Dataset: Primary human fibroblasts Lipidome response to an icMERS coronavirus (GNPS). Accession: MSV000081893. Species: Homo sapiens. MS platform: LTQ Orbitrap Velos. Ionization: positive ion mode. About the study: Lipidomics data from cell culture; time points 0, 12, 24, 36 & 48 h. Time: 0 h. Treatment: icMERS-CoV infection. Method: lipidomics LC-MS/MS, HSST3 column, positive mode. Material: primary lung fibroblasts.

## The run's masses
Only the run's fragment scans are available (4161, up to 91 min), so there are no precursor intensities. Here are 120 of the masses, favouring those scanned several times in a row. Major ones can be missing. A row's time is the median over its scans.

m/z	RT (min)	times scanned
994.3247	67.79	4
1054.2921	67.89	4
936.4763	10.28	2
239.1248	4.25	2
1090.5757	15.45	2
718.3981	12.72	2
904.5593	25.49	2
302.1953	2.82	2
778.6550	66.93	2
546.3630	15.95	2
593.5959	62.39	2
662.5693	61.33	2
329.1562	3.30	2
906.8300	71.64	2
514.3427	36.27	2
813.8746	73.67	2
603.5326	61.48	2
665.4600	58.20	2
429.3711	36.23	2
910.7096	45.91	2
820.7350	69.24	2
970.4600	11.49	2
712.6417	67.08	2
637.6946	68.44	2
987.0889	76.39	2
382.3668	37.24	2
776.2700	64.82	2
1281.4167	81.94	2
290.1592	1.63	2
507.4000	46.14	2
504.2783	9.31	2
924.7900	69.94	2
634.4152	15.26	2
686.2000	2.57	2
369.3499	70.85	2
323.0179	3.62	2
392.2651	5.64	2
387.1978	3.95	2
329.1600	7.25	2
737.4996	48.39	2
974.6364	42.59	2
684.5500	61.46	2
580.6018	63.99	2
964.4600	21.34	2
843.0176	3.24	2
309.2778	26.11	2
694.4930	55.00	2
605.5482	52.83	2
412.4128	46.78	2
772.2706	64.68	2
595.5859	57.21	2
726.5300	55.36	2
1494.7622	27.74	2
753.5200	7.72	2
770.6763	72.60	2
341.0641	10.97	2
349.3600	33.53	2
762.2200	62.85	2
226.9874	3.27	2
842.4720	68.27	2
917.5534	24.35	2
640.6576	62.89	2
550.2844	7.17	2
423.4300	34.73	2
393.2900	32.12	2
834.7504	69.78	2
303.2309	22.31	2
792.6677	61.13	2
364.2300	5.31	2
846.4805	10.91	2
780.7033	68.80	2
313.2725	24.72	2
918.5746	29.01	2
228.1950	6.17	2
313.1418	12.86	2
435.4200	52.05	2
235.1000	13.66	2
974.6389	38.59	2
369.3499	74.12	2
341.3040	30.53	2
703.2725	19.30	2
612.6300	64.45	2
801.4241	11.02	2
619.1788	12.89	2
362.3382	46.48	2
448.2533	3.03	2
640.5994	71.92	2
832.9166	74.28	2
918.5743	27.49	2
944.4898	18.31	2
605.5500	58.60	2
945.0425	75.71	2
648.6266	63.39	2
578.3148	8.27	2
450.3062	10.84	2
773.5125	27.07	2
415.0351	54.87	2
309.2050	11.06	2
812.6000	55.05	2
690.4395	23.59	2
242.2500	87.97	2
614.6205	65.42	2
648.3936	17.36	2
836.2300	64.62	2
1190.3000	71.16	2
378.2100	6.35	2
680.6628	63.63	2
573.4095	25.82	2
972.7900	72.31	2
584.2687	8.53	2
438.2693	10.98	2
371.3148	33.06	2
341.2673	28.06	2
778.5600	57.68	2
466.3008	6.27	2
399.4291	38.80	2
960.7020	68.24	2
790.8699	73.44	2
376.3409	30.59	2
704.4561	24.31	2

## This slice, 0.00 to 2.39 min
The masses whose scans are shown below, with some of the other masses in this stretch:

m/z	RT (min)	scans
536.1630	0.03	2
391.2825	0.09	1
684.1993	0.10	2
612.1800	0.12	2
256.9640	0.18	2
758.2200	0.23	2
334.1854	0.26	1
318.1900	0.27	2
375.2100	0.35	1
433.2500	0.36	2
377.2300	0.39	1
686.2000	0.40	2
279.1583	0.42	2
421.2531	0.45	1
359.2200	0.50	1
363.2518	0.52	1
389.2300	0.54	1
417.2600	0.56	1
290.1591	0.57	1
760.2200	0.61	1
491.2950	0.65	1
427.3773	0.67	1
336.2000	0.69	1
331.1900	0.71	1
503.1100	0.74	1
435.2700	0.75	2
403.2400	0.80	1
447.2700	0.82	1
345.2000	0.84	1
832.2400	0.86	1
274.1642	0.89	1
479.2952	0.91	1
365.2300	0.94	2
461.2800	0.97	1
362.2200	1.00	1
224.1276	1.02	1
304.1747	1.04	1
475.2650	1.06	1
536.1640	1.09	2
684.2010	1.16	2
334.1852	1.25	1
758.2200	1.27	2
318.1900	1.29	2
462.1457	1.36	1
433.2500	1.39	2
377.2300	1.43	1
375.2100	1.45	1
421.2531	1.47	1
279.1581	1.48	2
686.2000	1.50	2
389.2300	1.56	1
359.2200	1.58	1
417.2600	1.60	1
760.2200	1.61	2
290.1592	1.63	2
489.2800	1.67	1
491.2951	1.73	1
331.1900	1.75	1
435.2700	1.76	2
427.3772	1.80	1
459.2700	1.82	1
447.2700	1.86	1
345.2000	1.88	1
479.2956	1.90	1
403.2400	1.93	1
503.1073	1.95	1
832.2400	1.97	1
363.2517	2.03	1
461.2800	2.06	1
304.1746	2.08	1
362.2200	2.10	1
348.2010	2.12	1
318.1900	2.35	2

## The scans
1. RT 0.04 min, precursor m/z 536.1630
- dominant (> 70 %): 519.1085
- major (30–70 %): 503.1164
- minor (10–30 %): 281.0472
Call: Likely siloxane background ion. A better scan would help confirm this.

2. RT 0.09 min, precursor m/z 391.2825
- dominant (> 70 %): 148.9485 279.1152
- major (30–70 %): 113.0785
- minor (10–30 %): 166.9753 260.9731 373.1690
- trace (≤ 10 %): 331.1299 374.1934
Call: Best ion formula, uncertain: C24H39O4+. A better scan would help confirm this. Much of the strong signal is not assigned to this ion.

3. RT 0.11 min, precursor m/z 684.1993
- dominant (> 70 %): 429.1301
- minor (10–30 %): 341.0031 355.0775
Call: Likely siloxane background ion. A better scan would help confirm this.

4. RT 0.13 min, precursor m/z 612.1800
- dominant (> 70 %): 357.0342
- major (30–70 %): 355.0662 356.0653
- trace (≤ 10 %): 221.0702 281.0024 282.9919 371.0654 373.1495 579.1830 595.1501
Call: Likely siloxane background ion. A better scan would help confirm this.

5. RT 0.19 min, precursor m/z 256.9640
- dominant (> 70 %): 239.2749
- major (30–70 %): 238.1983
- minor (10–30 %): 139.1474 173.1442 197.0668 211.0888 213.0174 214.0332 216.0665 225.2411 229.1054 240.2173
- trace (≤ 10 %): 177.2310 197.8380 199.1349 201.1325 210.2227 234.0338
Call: Likely inorganic or metal-containing ion. A better scan would help confirm this.

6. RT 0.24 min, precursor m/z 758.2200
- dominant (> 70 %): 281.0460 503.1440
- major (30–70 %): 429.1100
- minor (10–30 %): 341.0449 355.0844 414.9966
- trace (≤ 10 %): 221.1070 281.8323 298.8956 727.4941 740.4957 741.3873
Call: Likely siloxane background ion. A better scan would help confirm this.

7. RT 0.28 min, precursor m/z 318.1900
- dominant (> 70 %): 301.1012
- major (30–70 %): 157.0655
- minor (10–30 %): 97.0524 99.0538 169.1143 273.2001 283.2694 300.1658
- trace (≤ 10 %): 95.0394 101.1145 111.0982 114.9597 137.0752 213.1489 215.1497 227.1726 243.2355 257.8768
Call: The ion is C15H28NO6+. A better scan would help confirm this. Much of the strong signal is not assigned to this ion.

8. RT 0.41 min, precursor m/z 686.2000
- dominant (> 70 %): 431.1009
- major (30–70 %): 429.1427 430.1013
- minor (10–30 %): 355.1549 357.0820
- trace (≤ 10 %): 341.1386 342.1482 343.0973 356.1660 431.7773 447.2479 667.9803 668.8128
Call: Likely siloxane background ion. A better scan would help confirm this.

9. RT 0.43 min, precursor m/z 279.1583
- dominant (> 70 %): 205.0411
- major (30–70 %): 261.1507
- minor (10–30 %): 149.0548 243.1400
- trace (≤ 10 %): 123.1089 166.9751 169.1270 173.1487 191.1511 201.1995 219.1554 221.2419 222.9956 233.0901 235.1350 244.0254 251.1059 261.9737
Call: Best ion formula, uncertain: C16H23O4+. Much of the strong signal is not assigned to this ion.

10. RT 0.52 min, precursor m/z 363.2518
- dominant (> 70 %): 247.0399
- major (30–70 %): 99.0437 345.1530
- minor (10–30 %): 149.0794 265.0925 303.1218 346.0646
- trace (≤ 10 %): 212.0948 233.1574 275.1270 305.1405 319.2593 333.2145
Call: Best ion formula, uncertain: C22H35O4+. A better scan would help confirm this. Much of the strong signal is not assigned to this ion.

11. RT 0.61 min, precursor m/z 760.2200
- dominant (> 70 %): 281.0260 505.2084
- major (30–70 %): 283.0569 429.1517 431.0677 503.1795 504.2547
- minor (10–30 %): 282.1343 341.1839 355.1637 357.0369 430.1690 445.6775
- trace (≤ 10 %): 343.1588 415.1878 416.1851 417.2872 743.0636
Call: Likely siloxane background ion. A better scan would help confirm this.

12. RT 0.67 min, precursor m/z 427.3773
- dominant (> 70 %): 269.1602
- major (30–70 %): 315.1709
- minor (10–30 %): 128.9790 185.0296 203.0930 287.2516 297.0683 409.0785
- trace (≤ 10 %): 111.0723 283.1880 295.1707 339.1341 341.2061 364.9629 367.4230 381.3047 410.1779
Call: Best ion formula, uncertain: C26H51O4+. A better scan would help confirm this. Much of the strong signal is not assigned to this ion.

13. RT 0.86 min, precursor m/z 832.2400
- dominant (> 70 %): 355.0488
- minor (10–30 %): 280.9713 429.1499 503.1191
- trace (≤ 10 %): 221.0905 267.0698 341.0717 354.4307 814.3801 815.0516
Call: Likely siloxane background ion. A better scan would help confirm this.

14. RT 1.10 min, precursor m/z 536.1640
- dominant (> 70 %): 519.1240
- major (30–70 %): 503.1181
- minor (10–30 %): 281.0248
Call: Likely siloxane background ion. A better scan would help confirm this.

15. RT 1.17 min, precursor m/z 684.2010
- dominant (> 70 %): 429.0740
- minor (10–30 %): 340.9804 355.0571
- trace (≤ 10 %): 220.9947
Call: Likely siloxane background ion. A better scan would help confirm this.

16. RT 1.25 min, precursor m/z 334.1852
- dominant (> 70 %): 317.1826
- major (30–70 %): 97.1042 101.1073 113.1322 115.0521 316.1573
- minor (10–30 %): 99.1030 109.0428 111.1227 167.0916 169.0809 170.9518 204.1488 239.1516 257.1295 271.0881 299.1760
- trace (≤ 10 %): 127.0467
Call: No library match. No formula scored well. Low-mass fragments fit 113.1322 C8H17+, 101.1073 C5H13N2+.

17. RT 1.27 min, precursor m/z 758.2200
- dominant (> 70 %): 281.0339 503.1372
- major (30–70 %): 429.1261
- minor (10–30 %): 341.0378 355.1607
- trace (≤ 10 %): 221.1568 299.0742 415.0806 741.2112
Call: Likely siloxane background ion. A better scan would help confirm this.

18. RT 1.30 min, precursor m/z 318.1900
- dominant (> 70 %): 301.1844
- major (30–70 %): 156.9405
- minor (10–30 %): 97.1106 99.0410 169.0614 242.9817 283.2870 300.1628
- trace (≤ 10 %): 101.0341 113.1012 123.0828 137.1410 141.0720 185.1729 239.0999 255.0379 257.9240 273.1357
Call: The ion is C15H28NO6+. A better scan would help confirm this. Much of the strong signal is not assigned to this ion.

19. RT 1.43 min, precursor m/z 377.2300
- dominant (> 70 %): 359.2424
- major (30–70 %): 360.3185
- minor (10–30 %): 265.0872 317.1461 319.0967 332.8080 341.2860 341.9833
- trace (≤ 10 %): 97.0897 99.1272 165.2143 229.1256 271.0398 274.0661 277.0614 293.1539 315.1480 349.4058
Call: Best ion formula, uncertain: C20H34NaO5+. A better scan would help confirm this. Much of the strong signal is not assigned to this ion.

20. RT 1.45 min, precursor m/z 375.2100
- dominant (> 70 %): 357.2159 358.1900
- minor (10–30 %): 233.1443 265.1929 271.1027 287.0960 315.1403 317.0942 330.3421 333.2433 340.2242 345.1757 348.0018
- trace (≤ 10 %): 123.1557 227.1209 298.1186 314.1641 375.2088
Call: Best ion formula, uncertain: C20H32NaO5+. A better scan would help confirm this. Much of the strong signal is not assigned to this ion.

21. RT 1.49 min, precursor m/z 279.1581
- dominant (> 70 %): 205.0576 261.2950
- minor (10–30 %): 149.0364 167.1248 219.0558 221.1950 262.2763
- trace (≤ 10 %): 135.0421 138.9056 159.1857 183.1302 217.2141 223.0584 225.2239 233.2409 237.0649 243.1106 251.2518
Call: The ion is C16H23O4+. A better scan would help confirm this. Much of the strong signal is not assigned to this ion.

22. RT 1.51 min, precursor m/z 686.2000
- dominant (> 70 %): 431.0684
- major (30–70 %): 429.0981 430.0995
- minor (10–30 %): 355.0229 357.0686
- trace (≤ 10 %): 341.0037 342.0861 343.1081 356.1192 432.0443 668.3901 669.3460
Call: Likely siloxane background ion. A better scan would help confirm this.

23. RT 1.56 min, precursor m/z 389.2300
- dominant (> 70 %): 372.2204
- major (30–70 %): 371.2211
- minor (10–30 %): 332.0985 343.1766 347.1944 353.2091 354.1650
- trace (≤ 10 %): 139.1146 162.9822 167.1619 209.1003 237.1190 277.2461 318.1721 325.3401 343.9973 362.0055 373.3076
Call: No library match. No formula scored well. Precursor loses H2O to 371.2211, 2 H2O to 353.2091.

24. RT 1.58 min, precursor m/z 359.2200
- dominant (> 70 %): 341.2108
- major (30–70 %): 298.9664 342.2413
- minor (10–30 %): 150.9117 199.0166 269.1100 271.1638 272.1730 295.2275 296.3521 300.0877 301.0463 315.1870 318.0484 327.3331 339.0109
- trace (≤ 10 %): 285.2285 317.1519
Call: The ion is C22H31O4+. Much of the strong signal is not assigned to this ion.

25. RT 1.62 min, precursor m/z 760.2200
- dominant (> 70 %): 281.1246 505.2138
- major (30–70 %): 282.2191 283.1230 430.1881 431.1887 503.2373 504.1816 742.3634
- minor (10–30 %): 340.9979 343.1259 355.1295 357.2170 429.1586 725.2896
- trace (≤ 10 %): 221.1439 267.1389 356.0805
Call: Likely siloxane background ion. A better scan would help confirm this.

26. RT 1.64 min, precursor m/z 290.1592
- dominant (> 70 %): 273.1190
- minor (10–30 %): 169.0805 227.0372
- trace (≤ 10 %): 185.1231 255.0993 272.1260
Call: The ion is C13H24NO6+. A better scan would help confirm this.

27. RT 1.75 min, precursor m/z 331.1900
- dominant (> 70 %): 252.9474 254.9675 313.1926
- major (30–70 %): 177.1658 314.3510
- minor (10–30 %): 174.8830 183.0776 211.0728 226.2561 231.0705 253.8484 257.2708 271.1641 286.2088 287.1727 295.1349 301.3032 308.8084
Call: Best ion formula, uncertain: C20H27O4+. A better scan would help confirm this. Much of the strong signal is not assigned to this ion.

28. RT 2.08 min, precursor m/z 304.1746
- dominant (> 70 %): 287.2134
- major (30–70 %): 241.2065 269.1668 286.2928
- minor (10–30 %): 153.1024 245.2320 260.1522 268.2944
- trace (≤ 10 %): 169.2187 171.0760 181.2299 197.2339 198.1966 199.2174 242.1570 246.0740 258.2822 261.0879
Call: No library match. No formula scored well. Low-mass fragments fit 153.1024 C8H13N2O+.

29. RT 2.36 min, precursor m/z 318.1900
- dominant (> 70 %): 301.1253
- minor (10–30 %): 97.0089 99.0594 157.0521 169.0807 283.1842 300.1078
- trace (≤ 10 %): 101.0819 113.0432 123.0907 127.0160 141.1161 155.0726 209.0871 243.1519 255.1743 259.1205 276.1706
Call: The ion is C15H28NO6+. A better scan would help confirm this. Much of the strong signal is not assigned to this ion.

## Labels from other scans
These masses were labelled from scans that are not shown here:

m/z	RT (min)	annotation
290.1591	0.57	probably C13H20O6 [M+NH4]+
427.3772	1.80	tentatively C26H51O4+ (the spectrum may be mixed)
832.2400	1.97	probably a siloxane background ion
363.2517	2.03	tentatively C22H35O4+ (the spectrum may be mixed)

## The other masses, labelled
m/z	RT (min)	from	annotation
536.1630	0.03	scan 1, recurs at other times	probably a siloxane background ion (perhaps background, or a peak's tail)
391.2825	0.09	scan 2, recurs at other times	tentatively C24H39O4+ (the spectrum may be mixed) (perhaps background, or a peak's tail)
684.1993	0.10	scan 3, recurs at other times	probably a siloxane background ion (perhaps background, or a peak's tail)
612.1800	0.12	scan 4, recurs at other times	probably a siloxane background ion (perhaps background, or a peak's tail)
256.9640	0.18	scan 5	probably an inorganic or metal-containing ion
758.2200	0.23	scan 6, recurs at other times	probably a siloxane background ion (perhaps background, or a peak's tail)
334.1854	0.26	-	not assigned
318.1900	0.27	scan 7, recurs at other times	probably C15H28NO6+ (the spectrum may be mixed) (perhaps background, or a peak's tail)
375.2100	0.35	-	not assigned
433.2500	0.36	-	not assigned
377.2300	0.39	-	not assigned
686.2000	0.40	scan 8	probably a siloxane background ion
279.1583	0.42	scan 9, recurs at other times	tentatively C16H23O4+ (the spectrum may be mixed) (perhaps background, or a peak's tail)
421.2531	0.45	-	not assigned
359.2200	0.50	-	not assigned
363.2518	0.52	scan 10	tentatively C22H35O4+ (the spectrum may be mixed)
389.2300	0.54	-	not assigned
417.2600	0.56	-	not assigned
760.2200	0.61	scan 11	probably a siloxane background ion
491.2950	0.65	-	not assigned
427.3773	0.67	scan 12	tentatively C26H51O4+ (the spectrum may be mixed)
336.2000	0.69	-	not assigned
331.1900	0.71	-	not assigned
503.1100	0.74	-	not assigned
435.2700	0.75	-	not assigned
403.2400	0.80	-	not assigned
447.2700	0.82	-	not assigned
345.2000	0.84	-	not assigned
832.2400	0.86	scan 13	probably a siloxane background ion
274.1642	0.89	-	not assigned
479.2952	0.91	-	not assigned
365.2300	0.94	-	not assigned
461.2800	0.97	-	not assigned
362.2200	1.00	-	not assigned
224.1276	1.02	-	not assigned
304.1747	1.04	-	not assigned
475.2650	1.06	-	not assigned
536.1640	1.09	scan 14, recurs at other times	probably a siloxane background ion (perhaps background, or a peak's tail)
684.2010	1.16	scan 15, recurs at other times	probably a siloxane background ion (perhaps background, or a peak's tail)
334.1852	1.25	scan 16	not assigned
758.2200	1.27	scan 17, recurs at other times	probably a siloxane background ion (perhaps background, or a peak's tail)
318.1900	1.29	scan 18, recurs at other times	probably C15H28NO6+ (the spectrum may be mixed) (perhaps background, or a peak's tail)
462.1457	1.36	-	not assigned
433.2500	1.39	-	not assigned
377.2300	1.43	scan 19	tentatively C20H34NaO5+ (the spectrum may be mixed)
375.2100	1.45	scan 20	tentatively C20H32NaO5+ (the spectrum may be mixed)
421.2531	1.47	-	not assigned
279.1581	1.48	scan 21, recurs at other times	probably C16H23O4+ (the spectrum may be mixed) (perhaps background, or a peak's tail)
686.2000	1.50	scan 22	probably a siloxane background ion
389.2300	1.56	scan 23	not assigned
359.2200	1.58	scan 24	probably C22H31O4+ (the spectrum may be mixed)
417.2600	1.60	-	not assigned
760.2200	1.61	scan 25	probably a siloxane background ion
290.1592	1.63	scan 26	probably C13H24NO6+
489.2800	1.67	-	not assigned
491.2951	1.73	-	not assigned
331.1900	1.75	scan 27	tentatively C20H27O4+ (the spectrum may be mixed)
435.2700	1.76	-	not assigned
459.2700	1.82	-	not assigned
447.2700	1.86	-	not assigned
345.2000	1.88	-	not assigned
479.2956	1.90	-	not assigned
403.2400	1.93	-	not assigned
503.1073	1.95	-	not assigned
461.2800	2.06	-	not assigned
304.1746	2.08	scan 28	not assigned
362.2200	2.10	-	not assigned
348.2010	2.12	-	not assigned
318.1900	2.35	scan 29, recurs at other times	probably C15H28NO6+ (the spectrum may be mixed) (perhaps background, or a peak's tail)